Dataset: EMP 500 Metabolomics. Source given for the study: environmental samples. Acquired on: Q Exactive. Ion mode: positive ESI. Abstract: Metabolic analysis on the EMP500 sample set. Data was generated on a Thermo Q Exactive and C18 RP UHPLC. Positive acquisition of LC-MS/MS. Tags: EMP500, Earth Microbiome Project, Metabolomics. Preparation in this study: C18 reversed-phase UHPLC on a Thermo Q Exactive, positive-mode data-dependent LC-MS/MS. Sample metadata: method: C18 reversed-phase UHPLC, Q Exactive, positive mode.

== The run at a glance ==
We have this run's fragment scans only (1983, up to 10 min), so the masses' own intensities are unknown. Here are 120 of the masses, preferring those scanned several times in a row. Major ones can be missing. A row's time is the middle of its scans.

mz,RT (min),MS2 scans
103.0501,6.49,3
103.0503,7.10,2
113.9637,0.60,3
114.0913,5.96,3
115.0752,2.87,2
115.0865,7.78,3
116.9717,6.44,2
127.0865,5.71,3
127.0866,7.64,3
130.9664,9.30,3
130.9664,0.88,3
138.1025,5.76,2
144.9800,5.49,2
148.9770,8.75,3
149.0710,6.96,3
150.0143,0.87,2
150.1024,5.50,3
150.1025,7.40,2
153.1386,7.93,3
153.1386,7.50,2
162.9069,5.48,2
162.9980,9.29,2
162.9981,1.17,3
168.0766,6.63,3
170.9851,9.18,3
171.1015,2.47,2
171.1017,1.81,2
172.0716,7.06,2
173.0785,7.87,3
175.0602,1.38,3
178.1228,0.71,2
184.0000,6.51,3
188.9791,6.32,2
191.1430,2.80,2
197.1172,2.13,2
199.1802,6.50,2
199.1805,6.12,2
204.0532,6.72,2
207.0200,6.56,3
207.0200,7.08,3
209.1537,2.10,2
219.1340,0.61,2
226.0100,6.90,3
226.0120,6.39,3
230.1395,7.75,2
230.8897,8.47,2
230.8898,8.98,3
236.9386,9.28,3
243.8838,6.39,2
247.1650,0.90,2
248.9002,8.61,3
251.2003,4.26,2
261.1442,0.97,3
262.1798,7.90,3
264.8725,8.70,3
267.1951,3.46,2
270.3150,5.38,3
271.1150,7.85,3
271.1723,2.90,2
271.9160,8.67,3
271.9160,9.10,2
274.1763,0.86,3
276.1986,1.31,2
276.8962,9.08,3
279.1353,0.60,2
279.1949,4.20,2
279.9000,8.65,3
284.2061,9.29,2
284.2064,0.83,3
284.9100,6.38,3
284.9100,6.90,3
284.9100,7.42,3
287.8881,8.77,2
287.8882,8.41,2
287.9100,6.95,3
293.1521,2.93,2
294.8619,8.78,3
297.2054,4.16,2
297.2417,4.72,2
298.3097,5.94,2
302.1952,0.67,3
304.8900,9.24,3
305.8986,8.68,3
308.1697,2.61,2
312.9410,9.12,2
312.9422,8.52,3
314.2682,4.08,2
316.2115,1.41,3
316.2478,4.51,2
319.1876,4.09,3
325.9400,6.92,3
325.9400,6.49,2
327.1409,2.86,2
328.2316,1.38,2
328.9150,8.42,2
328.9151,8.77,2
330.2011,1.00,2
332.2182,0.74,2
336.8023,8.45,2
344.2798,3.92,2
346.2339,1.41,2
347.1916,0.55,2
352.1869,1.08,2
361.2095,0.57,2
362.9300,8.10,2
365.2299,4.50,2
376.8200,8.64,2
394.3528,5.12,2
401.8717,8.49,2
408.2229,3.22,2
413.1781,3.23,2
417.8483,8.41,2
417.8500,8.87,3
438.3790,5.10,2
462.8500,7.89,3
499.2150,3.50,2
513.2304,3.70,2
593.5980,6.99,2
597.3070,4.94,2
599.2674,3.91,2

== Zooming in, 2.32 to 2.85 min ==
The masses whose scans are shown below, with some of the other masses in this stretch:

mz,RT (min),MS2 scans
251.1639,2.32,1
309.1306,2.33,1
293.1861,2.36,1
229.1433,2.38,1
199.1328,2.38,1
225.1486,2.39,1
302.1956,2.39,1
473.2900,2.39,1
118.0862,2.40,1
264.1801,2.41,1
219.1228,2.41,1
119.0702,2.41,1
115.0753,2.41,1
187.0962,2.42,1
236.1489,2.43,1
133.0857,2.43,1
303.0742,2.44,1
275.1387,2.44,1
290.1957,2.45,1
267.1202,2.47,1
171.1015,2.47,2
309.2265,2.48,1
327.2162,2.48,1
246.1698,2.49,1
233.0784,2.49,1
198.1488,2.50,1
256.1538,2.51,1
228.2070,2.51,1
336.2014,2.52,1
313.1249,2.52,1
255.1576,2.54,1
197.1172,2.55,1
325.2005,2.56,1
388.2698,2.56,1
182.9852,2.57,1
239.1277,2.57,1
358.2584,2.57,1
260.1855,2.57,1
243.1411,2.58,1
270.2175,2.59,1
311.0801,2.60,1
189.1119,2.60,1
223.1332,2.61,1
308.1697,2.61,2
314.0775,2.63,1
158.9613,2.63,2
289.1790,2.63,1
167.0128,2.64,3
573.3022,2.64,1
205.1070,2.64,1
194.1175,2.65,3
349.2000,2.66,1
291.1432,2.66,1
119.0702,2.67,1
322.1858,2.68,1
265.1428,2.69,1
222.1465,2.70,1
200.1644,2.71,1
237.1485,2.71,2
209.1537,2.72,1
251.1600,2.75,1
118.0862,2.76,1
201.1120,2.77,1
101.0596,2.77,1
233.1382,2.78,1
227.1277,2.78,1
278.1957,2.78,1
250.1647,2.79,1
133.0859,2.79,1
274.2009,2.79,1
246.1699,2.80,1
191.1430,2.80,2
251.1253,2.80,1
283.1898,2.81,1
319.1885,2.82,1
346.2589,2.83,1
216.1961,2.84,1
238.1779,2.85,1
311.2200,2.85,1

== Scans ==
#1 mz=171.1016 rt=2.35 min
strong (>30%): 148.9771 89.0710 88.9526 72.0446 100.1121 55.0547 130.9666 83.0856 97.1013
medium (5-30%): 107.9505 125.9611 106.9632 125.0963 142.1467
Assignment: Ion formula C9H15O3+; adduct and structure open. Some main peaks are unassigned, so the spectrum may be mixed.

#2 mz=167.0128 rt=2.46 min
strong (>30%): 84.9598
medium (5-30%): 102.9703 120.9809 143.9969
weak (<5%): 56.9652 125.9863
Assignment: Likely inorganic or metal-containing ion.

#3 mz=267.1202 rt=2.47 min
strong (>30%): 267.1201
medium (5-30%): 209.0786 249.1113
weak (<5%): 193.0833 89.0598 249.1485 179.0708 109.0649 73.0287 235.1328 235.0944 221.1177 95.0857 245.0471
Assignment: Best ion formula, uncertain: C12H20NaO5+.
Annotated peaks: 267.1201 C12H20NaO5+ (precursor); 235.0944 C11H16NaO4+ (CH4O lost); 209.0786 C9H14NaO4+ (C3H6O lost); 193.0833 C9H14NaO3+ (C3H6O2 lost); 179.0708 C10H11O3+; 109.0649 C7H9O+ (C5H11NaO4 lost); 95.0857 C7H11+ (C5H9NaO5 lost); 89.0598 C4H9O2+ (C8H11NaO3 lost); 73.0287 C3H5O2+ (C9H15NaO3 lost)

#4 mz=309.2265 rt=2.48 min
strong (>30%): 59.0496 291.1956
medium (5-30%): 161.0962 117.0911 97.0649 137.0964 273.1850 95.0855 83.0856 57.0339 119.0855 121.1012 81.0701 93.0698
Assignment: Best ion formula, uncertain: C15H33O6+.
Annotated peaks: 161.0962 C11H13O+; 137.0964 C9H13O+; 121.1012 C9H13+; 119.0855 C9H11+; 117.0911 C6H13O2+ (C9H20O4 lost); 97.0649 C6H9O+; 95.0855 C7H11+; 93.0698 C7H9+; 83.0856 C6H11+; 81.0701 C6H9+; 59.0496 C3H7O+; 57.0339 C3H5O+
Structure candidates for C15H32O6 [M+H]+, most likely first: PPG (5), CC(O)COC(C)COC(C)COC(C)COC(C)CO: 0.20; 2-[2-(2-hydroxypropoxy)propoxy]-7-methyloctane-1,5,7-triol, CC(O)COC(C)COC(CO)CCC(O)CC(C)(C)O: 0.04; something else: 0.76

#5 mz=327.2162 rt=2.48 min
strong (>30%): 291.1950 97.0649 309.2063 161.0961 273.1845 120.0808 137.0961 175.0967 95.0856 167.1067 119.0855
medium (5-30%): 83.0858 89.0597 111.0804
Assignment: The ion is best explained as C18H31O5+.
Annotated peaks: 309.2063 C18H29O4+ (H2O lost); 291.1950 C18H27O3+ (2 H2O lost); 273.1845 C18H25O2+ (3 H2O lost); 175.0967 C8H15O4+ (C10H16O lost); 167.1067 C10H15O2+ (C8H16O3 lost); 161.0961 C11H13O+; 137.0961 C9H13O+ (C9H18O4 lost); 119.0855 C9H11+; 111.0804 C7H11O+; 97.0649 C6H9O+; 95.0856 C7H11+; 83.0858 C6H11+

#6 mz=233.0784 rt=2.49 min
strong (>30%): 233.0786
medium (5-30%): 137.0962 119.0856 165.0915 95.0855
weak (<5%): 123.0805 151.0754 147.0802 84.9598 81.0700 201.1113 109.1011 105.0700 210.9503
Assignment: Ion C11H14NaO4+, likely [M+Na]+ of C11H14O4; structure open. A better scan would help confirm this.
Annotated peaks: 233.0786 C11H14NaO4+ (precursor); 165.0915 C10H13O2+ (CHNaO2 lost); 151.0754 C9H11O2+ (C2H3NaO2 lost); 147.0802 C10H11O+ (CH3NaO3 lost); 137.0962 C9H13O+ (C2HNaO3 lost); 123.0805 C8H11O+ (C3H3NaO3 lost); 119.0856 C9H11+ (C2H3NaO4 lost); 109.1011 C8H13+ (C3HNaO4 lost); 105.0700 C8H9+ (C3H5NaO4 lost); 95.0855 C7H11+ (C4H3NaO4 lost); 81.0700 C6H9+ (C5H5NaO4 lost)

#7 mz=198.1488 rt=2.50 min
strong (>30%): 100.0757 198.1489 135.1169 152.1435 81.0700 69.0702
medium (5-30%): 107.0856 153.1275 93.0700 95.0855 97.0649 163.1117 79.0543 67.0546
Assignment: Ion formula C11H20NO2+; adduct and structure open.
Annotated peaks: 198.1489 C11H20NO2+ (precursor); 163.1117 C11H15O+ (H2O + NH3 lost); 153.1275 C10H17O+ (CH3NO lost); 152.1435 C10H18N+ (CH2O2 lost); 135.1169 C10H15+ (CH5NO2 lost); 107.0856 C8H11+ (C3H9NO2 lost); 100.0757 C5H10NO+ (C6H10O lost); 97.0649 C6H9O+ (C5H11NO lost); 95.0855 C7H11+ (C4H9NO2 lost); 93.0700 C7H9+ (C4H11NO2 lost); 81.0700 C6H9+ (C5H11NO2 lost); 79.0543 C6H7+ (C5H13NO2 lost); 69.0702 C5H9+ (C6H11NO2 lost); 67.0546 C5H7+ (C6H13NO2 lost)

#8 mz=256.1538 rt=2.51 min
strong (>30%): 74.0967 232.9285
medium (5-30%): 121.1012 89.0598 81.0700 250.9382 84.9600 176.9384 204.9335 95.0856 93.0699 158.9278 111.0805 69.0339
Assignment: Ion formula C13H22NO4+; adduct and structure open. A better scan would help confirm this.
Annotated peaks: 121.1012 C9H13+ (C4H9NO4 lost); 111.0805 C7H11O+ (C6H11NO3 lost); 95.0856 C7H11+ (C6H11NO4 lost); 93.0699 C7H9+ (C6H13NO4 lost); 89.0598 C4H9O2+ (C9H13NO2 lost); 81.0700 C6H9+ (C7H13NO4 lost); 69.0339 C4H5O+ (C9H17NO3 lost)

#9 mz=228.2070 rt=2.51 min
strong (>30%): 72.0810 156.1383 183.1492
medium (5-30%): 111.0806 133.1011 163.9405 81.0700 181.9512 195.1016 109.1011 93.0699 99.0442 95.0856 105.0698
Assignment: Best ion formula, uncertain: C12H26N3O+.
Annotated peaks: 183.1492 C10H19N2O+ (C2H7N lost); 156.1383 C9H18NO+ (C3H8N2 lost); 111.0806 C7H11O+ (C5H15N3 lost); 109.1011 C8H13+ (C4H13N3O lost); 105.0698 C8H9+; 95.0856 C7H11+ (C5H15N3O lost); 93.0699 C7H9+; 81.0700 C6H9+ (C6H17N3O lost); 72.0810 C4H10N+ (C8H16N2O lost)

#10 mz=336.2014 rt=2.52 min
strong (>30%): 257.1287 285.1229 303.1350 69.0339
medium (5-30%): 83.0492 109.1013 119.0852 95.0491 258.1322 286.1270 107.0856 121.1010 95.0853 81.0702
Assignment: Ion formula C15H30NO7+; adduct and structure open. A better scan would help confirm this.

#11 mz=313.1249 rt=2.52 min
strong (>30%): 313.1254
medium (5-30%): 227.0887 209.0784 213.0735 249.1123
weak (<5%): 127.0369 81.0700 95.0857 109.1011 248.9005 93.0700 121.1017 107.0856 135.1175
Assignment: Best ion formula, uncertain: C13H22NaO7+.
Annotated peaks: 313.1254 C13H22NaO7+ (precursor); 227.0887 C9H16NaO5+ (C4H6O2 lost); 213.0735 C8H14NaO5+ (C5H8O2 lost); 209.0784 C9H14NaO4+ (C4H8O3 lost); 135.1175 C10H15+ (C3H7NaO7 lost); 127.0369 C4H8NaO3+ (C9H14O4 lost); 121.1017 C9H13+ (C4H9NaO7 lost); 109.1011 C8H13+; 107.0856 C8H11+; 95.0857 C7H11+; 93.0700 C7H9+; 81.0700 C6H9+
Structure candidates for C13H22O7 [M+Na]+, most likely first: COC(=O)CC(C)OC(=O)CC(C)OC(=O)CC(C)O: 0.14; something else: 0.86

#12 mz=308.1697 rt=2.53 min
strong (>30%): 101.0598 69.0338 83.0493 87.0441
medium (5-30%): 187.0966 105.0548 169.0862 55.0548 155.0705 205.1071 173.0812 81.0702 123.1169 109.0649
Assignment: Ion C13H26NO7+, likely [M+NH4]+ of C13H22O7; structure open.
Annotated peaks: 205.1071 C9H17O5+ (C4H9NO2 lost); 187.0966 C9H15O4+ (C4H11NO3 lost); 173.0812 C8H13O4+ (C5H13NO3 lost); 169.0862 C9H13O3+; 155.0705 C8H11O3+; 123.1169 C9H15+ (C4H11NO7 lost); 109.0649 C7H9O+; 105.0548 C4H9O3+; 101.0598 C5H9O2+; 87.0441 C4H7O2+; 83.0493 C5H7O+; 81.0702 C6H9+; 69.0338 C4H5O+; 55.0548 C4H7+
Structure candidates for C13H22O7 [M+NH4]+, most likely first: COC(=O)CC(C)OC(=O)CC(C)OC(=O)CC(C)O: 0.12; 3-[3-(4-hydroxybutanoyloxy)pentanoyloxy]butanoic acid, CCC(CC(=O)OC(C)CC(=O)O)OC(=O)CCCO: 0.04; something else: 0.84

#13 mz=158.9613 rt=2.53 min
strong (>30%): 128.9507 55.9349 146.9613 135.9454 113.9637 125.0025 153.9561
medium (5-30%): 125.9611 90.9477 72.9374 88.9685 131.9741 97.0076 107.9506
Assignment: Likely salt cluster ion.

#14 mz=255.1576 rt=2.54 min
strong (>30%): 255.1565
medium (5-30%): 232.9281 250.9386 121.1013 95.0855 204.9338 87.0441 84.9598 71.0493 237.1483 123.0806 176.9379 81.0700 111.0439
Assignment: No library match. No confident formula. Losses from the precursor: H2O to 237.1483. Low-mass fragments fit 123.0806 C8H11O+, 121.1013 C9H13+, 95.0855 C7H11+, 87.0441 C4H7O2+, 81.0700 C6H9+, 71.0493 C4H7O+.

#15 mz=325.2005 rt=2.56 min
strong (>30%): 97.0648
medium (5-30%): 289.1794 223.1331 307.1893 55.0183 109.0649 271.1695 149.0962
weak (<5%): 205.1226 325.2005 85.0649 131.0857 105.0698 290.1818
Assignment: Ion formula C18H29O5+; adduct and structure open.
Annotated peaks: 325.2005 C18H29O5+ (precursor); 307.1893 C18H27O4+ (H2O lost); 289.1794 C18H25O3+ (2 H2O lost); 271.1695 C18H23O2+ (3 H2O lost); 223.1331 C13H19O3+ (C5H10O2 lost); 205.1226 C13H17O2+ (C5H12O3 lost); 149.0962 C10H13O+ (C8H16O4 lost); 109.0649 C7H9O+; 97.0648 C6H9O+; 55.0183 C3H3O+

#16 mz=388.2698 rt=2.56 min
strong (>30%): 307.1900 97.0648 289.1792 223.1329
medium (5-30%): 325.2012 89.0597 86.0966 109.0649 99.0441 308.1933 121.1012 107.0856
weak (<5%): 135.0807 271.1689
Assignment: Ion C20H38NO6+, likely [M+NH4]+ of C20H34O6; structure open.
Annotated peaks: 325.2012 C18H29O5+; 307.1900 C18H27O4+; 289.1792 C18H25O3+; 271.1689 C18H23O2+; 135.0807 C9H11O+; 121.1012 C9H13+; 109.0649 C7H9O+; 107.0856 C8H11+; 99.0441 C5H7O2+; 97.0648 C6H9O+; 89.0597 C4H9O2+

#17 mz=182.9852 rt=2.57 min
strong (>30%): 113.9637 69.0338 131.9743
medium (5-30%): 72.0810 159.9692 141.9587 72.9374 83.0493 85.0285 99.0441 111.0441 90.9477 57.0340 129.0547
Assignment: Likely iron adduct ion: FeC5H7N2O2+.

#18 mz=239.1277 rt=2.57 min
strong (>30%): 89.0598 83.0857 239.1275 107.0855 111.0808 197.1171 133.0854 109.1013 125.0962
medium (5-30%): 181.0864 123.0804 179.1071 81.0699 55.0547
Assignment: Ion C13H19O4+, likely [M+H]+ of C13H18O4; structure open.
Annotated peaks: 239.1275 C13H19O4+ (precursor); 197.1171 C11H17O3+ (C2H2O lost); 181.0864 C10H13O3+ (C3H6O lost); 179.1071 C11H15O2+ (C2H4O2 lost); 133.0854 C6H13O3+ (C7H6O lost); 125.0962 C8H13O+ (C5H6O3 lost); 123.0804 C8H11O+ (C5H8O3 lost); 111.0808 C7H11O+ (C6H8O3 lost); 109.1013 C8H13+ (C5H6O4 lost); 107.0855 C8H11+ (C5H8O4 lost); 89.0598 C4H9O2+ (C9H10O2 lost); 83.0857 C6H11+ (C7H8O4 lost); 81.0699 C6H9+ (C7H10O4 lost); 55.0547 C4H7+ (C9H12O4 lost)

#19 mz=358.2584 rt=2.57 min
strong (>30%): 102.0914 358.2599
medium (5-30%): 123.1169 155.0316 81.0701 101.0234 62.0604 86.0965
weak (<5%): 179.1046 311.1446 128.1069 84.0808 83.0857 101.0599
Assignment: Best ion formula, uncertain: C19H36NO5+. A better scan would help confirm this.
Annotated peaks: 358.2599 C19H36NO5+ (precursor); 128.1069 C7H14NO+; 123.1169 C9H15+; 102.0914 C5H12NO+; 101.0234 C4H5O3+; 86.0965 C5H12N+; 84.0808 C5H10N+; 81.0701 C6H9+; 62.0604 C2H8NO+

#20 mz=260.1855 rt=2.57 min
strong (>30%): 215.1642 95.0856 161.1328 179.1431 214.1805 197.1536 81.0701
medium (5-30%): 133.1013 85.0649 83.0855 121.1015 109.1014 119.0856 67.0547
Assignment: Ion formula C13H26NO4+; adduct and structure open.
Annotated peaks: 215.1642 C12H23O3+ (CH3NO lost); 214.1805 C12H24NO2+ (CH2O2 lost); 197.1536 C12H21O2+ (CH5NO2 lost); 179.1431 C12H19O+; 161.1328 C12H17+; 133.1013 C10H13+; 121.1015 C9H13+; 119.0856 C9H11+; 109.1014 C8H13+ (C5H13NO4 lost); 95.0856 C7H11+ (C6H15NO4 lost); 85.0649 C5H9O+ (C8H17NO3 lost); 83.0855 C6H11+ (C7H15NO4 lost); 81.0701 C6H9+ (C7H17NO4 lost); 67.0547 C5H7+ (C8H19NO4 lost)

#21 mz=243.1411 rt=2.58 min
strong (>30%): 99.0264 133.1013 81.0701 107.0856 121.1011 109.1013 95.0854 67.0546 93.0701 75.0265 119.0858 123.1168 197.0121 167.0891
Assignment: Ion formula C13H23O2S+; adduct and structure open.
Annotated peaks: 167.0891 C10H15S+ (C3H8O2 lost); 133.1013 C10H13+; 123.1168 C9H15+ (C4H8O2S lost); 121.1011 C9H13+ (C4H10O2S lost); 119.0858 C9H11+; 109.1013 C8H13+ (C5H10O2S lost); 107.0856 C8H11+ (C5H12O2S lost); 99.0264 C5H7S+ (C8H16O2 lost); 95.0854 C7H11+ (C6H12O2S lost); 93.0701 C7H9+ (C6H14O2S lost); 81.0701 C6H9+ (C7H14O2S lost); 75.0265 C3H7S+ (C10H16O2 lost); 67.0546 C5H7+ (C8H16O2S lost)

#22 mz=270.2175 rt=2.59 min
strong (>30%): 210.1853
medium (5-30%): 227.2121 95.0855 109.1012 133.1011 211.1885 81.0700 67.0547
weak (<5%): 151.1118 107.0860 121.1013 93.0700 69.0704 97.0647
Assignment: Ion C14H28N3O2+, likely [M+H]+ of C14H27N3O2; structure open.
Annotated peaks: 227.2121 C13H27N2O+ (HNCO lost); 210.1853 C13H24NO+ (CH4N2O lost); 151.1118 C10H15O+ (C4H13N3O lost); 133.1011 C10H13+; 109.1012 C8H13+ (C6H15N3O2 lost); 95.0855 C7H11+ (C7H17N3O2 lost); 81.0700 C6H9+ (C8H19N3O2 lost); 67.0547 C5H7+

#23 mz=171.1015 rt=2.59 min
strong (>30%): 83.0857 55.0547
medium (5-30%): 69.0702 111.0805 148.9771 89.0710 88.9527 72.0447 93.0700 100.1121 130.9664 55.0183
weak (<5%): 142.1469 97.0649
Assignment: Ion formula C9H15O3+; adduct and structure open.
Annotated peaks: 111.0805 C7H11O+ (C2H4O2 lost); 97.0649 C6H9O+ (C3H6O2 lost); 93.0700 C7H9+ (C2H6O3 lost); 83.0857 C6H11+ (C3H4O3 lost); 69.0702 C5H9+ (C4H6O3 lost); 55.0547 C4H7+ (C5H8O3 lost); 55.0183 C3H3O+ (C6H12O2 lost)

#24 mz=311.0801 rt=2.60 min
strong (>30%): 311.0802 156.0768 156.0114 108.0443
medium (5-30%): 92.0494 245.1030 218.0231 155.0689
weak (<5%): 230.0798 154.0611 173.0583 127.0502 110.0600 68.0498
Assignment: Neutral formula C12H14N4O4S ([M+H]+); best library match Sulfadimethoxine, SMILES COc1cc(NS(=O)(=O)c2ccc(N)cc2)nc(OC)n1. Could also be Sulfadoxine (COc1ncnc(NS(=O)(=O)c2ccc(N)cc2)c1OC).
Annotated peaks: 311.0802 C12H15N4O4S+ (precursor); 245.1030 C12H13N4O2+ (H2O2S lost); 218.0231 C6H8N3O4S+ (C6H7N lost); 156.0768 C6H10N3O2+ (C6H5NO2S lost); 156.0114 C6H6NO2S+ (C6H9N3O2 lost); 154.0611 C6H8N3O2+ (C6H7NO2S lost); 127.0502 C5H7N2O2+ (C7H8N2O2S lost); 110.0600 C6H8NO+; 108.0443 C6H6NO+; 92.0494 C6H6N+

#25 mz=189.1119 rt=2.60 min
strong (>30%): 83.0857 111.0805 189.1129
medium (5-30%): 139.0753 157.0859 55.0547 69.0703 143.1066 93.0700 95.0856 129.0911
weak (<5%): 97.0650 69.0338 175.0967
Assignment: Tentatively Suberic acid monomethyl ester, COC(=O)CCCCCCC(=O)O (C9H16O4, [M+H]+).
Annotated peaks: 189.1129 C9H17O4+ (precursor); 175.0967 C8H15O4+ (CH2 lost); 157.0859 C8H13O3+ (CH4O lost); 143.1066 C8H15O2+ (CH2O2 lost); 139.0753 C8H11O2+; 129.0911 C7H13O2+ (C2H4O2 lost); 111.0805 C7H11O+ (C2H6O3 lost); 97.0650 C6H9O+ (C3H8O3 lost); 95.0856 C7H11+ (C2H6O4 lost); 93.0700 C7H9+; 83.0857 C6H11+ (C3H6O4 lost); 69.0703 C5H9+ (C4H8O4 lost); 69.0338 C4H5O+ (C5H12O3 lost); 55.0547 C4H7+ (C5H10O4 lost)
Structure candidates for C9H16O4 [M+H]+, most likely first: Suberic acid monomethyl ester, COC(=O)CCCCCCC(=O)O: 0.57; Azelaic acid, O=C(O)CCCCCCCC(=O)O: 0.10; something else: 0.33

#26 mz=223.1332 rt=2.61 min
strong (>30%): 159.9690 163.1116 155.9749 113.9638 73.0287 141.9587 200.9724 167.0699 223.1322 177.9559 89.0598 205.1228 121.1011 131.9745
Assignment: Ion C13H19O3+, likely [M+H]+ of C13H18O3; structure open.
Annotated peaks: 223.1322 C13H19O3+ (precursor); 205.1228 C13H17O2+ (H2O lost); 167.0699 C9H11O3+ (C4H8 lost); 163.1116 C11H15O+ (C2H4O2 lost); 121.1011 C9H13+ (C4H6O3 lost); 73.0287 C3H5O2+ (C10H14O lost)

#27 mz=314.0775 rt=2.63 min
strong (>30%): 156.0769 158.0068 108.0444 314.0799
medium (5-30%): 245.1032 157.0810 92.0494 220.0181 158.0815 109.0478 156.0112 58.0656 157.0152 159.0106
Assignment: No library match. No confident formula. Low-mass fragments fit 158.0815 C7H12NO3+, 156.0769 C6H10N3O2+, 92.0494 C6H6N+, 58.0656 C3H8N+.

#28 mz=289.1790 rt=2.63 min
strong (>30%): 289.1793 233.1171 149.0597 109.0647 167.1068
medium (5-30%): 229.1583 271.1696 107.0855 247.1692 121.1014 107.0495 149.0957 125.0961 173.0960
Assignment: Ion formula C18H25O3+; adduct and structure open.
Annotated peaks: 289.1793 C18H25O3+ (precursor); 271.1696 C18H23O2+ (H2O lost); 247.1692 C16H23O2+ (C2H2O lost); 233.1171 C14H17O3+ (C4H8 lost); 229.1583 C16H21O+ (C2H4O2 lost); 173.0960 C12H13O+ (C6H12O2 lost); 167.1068 C10H15O2+ (C8H10O lost); 149.0957 C10H13O+ (C8H12O2 lost); 149.0597 C9H9O2+ (C9H16O lost); 125.0961 C8H13O+ (C10H12O2 lost); 121.1014 C9H13+ (C9H12O3 lost); 109.0647 C7H9O+ (C11H16O2 lost); 107.0855 C8H11+ (C10H14O3 lost); 107.0495 C7H7O+ (C11H18O2 lost)

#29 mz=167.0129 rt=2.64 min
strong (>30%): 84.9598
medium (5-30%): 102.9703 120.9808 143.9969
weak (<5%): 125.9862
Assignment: Likely inorganic or metal-containing ion.

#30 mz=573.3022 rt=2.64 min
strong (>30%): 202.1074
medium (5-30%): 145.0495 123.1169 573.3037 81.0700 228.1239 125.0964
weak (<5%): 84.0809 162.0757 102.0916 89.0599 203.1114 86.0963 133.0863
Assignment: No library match. No confident formula. Low-mass fragments fit 125.0964 C8H13O+, 123.1169 C9H15+, 81.0700 C6H9+.

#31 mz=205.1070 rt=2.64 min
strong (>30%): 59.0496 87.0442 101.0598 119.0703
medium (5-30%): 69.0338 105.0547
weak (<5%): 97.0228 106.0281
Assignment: Ion C9H17O5+, likely [M+H]+ of C9H16O5; structure open.
Annotated peaks: 119.0703 C5H11O3+ (C4H6O2 lost); 105.0547 C4H9O3+ (C5H8O2 lost); 101.0598 C5H9O2+ (C4H8O3 lost); 87.0442 C4H7O2+ (C5H10O3 lost); 69.0338 C4H5O+ (C5H12O4 lost); 59.0496 C3H7O+ (C6H10O4 lost)
Structure candidates for C9H16O5 [M+H]+, most likely first: [(2R)-4-methoxy-4-oxobutan-2-yl] (3R)-3-hydroxybutanoate, COC(=O)CC(C)OC(=O)CC(C)O (in silico): 0.11; something else: 0.89

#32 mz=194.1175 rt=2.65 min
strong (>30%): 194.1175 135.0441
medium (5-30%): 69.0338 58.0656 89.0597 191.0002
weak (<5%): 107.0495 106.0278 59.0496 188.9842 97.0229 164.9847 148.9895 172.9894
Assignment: Ion C11H16NO2+, likely [M+H]+ of C11H15NO2; structure open.
Annotated peaks: 194.1175 C11H16NO2+ (precursor); 135.0441 C8H7O2+ (C3H9N lost); 107.0495 C7H7O+ (C4H9NO lost); 106.0278 C6H4NO+ (C5H12O lost); 69.0338 C4H5O+ (C7H11NO lost); 59.0496 C3H7O+ (C8H9NO lost); 58.0656 C3H8N+ (C8H8O2 lost)

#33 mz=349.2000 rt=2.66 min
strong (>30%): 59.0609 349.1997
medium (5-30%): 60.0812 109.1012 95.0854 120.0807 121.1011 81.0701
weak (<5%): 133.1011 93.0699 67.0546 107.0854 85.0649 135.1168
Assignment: Best ion formula, uncertain: C20H29O5+. A better scan would help confirm this. Some main peaks are unassigned, so the spectrum may be mixed.

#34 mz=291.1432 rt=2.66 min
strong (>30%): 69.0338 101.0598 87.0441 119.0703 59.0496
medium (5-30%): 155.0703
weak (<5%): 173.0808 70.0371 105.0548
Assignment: Appears at about the same time as scan 12, and together they fit one molecule, C13H22O7, as [M+NH4]+ there and [M+H]+ here. Tentatively COC(=O)CC(C)OC(=O)CC(C)OC(=O)CC(C)O (C13H22O7, [M+H]+).
Annotated peaks: 173.0808 C8H13O4+ (C5H10O3 lost); 155.0703 C8H11O3+ (C5H12O4 lost); 119.0703 C5H11O3+ (C8H12O4 lost); 101.0598 C5H9O2+ (C8H14O5 lost); 87.0441 C4H7O2+; 69.0338 C4H5O+; 59.0496 C3H7O+
Structure candidates for C13H22O7 [M+H]+, most likely first: COC(=O)CC(C)OC(=O)CC(C)OC(=O)CC(C)O: 0.54; 3-[3-(4-hydroxybutanoyloxy)pentanoyloxy]butanoic acid, CCC(CC(=O)OC(C)CC(=O)O)OC(=O)CCCO: 0.04; something else: 0.42

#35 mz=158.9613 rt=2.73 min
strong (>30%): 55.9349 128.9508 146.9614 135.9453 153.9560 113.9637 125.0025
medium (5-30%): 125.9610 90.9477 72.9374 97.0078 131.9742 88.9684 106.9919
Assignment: Likely salt cluster ion.

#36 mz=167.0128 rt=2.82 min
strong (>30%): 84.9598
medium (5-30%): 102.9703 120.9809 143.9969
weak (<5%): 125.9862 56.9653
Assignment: Likely inorganic or metal-containing ion.

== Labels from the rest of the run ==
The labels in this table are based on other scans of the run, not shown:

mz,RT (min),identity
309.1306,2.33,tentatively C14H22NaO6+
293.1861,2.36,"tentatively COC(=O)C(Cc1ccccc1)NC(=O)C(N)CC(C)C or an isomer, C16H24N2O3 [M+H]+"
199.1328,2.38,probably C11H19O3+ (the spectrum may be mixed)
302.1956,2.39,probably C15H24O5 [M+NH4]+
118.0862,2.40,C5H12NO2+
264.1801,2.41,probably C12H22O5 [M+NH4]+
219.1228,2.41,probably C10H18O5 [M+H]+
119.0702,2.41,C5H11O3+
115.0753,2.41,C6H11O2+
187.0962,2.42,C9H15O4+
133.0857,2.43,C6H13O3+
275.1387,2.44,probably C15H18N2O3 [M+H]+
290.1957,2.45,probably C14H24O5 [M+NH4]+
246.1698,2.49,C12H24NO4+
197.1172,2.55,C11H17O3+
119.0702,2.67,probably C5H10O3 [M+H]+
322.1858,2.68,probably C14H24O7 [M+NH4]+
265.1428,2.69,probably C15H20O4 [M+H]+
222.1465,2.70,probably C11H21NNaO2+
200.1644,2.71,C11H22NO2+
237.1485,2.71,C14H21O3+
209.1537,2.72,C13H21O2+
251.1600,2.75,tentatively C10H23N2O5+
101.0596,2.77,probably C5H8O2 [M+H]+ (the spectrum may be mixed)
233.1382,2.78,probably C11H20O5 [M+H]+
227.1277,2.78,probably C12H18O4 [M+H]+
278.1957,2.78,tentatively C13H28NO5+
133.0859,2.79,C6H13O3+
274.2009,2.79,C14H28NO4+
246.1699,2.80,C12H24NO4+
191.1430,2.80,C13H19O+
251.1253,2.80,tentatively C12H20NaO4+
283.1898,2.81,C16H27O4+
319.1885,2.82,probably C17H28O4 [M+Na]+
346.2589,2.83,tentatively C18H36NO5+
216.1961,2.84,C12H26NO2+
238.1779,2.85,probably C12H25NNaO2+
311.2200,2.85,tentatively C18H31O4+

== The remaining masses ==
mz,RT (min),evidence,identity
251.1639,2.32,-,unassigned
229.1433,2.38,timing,probably [M+H-H2O]+ of the molecule that gives 264.1801 (C12H22O5)
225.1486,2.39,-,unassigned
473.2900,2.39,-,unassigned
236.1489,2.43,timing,probably [M+NH4]+ of the molecule that gives 219.1228 (C10H18O5)
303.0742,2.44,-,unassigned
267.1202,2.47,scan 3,tentatively C12H20NaO5+
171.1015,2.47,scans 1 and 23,probably C9H15O3+ (the spectrum may be mixed)
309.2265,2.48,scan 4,tentatively C15H33O6+
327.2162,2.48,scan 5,C18H31O5+
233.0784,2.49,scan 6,probably C11H14O4 [M+Na]+
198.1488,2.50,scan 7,C11H20NO2+
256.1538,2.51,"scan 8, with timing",probably [M+NH4]+ of the molecule that gives 239.1277 (C13H18O4)
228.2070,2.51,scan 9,tentatively C12H26N3O+
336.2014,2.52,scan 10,probably C15H30NO7+
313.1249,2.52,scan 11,tentatively C13H22NaO7+
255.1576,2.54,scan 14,unassigned
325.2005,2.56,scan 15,C18H29O5+
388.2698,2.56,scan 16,probably C20H34O6 [M+NH4]+
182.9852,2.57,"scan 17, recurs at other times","probably an iron adduct ion (perhaps background, or a peak's tail)"
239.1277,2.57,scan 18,probably C13H18O4 [M+H]+
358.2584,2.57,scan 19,tentatively C19H36NO5+
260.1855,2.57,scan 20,C13H26NO4+
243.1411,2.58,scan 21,C13H23O2S+
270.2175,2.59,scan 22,probably C14H27N3O2 [M+H]+
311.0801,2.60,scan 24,"putatively Sulfadimethoxine or an isomer, C12H14N4O4S [M+H]+, often an added standard"
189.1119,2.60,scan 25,"tentatively Suberic acid monomethyl ester, C9H16O4 [M+H]+"
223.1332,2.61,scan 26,probably C13H18O3 [M+H]+
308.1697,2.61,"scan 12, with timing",probably [M+NH4]+ of the molecule that gives 291.1432 (tentatively COC(=O)CC(C)OC(=O)CC(C)OC(=O)CC(C)O)
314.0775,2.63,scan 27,unassigned
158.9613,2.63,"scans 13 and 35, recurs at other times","probably a salt cluster ion (perhaps background, or a peak's tail)"
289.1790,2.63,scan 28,C18H25O3+
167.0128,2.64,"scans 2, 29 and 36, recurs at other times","probably an inorganic or metal-containing ion (perhaps background, or a peak's tail)"
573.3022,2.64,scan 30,unassigned
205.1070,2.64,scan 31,probably C9H16O5 [M+H]+
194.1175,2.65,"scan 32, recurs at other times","probably C11H15NO2 [M+H]+ (perhaps background, or a peak's tail)"
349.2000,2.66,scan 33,tentatively C20H29O5+ (the spectrum may be mixed)
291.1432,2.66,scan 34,"tentatively COC(=O)CC(C)OC(=O)CC(C)OC(=O)CC(C)O, C13H22O7 [M+H]+"
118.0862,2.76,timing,probably [M+NH4]+ of the molecule that gives 101.0596 (C5H8O2)
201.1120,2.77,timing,probably [2M+H]+ of the molecule that gives 101.0596 (C5H8O2)
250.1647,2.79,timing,probably [M+NH4]+ of the molecule that gives 233.1382 (C11H20O5)

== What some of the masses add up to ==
- At 2.41 min, 2 masses probably come from one molecule, C12H22O5: 264.1801 [M+NH4]+ and 229.1433 [M+H-H2O]+.
- At 2.41 min, 2 masses probably come from one molecule, C10H18O5: 219.1228 [M+H]+ and 236.1489 [M+NH4]+.
- At 2.57 min, 2 masses probably come from one molecule, C13H18O4: 239.1277 [M+H]+ and 256.1538 [M+NH4]+.
- At 2.66 min, 2 masses probably come from one molecule, tentatively COC(=O)CC(C)OC(=O)CC(C)OC(=O)CC(C)O (C13H22O7): 291.1432 [M+H]+ and 308.1697 [M+NH4]+.
- At 2.77 min, 3 masses probably come from one molecule, C5H8O2: 101.0596 [M+H]+, 118.0862 [M+NH4]+ and 201.1120 [2M+H]+.
- At 2.78 min, 2 masses probably come from one molecule, C11H20O5: 233.1382 [M+H]+ and 250.1647 [M+NH4]+.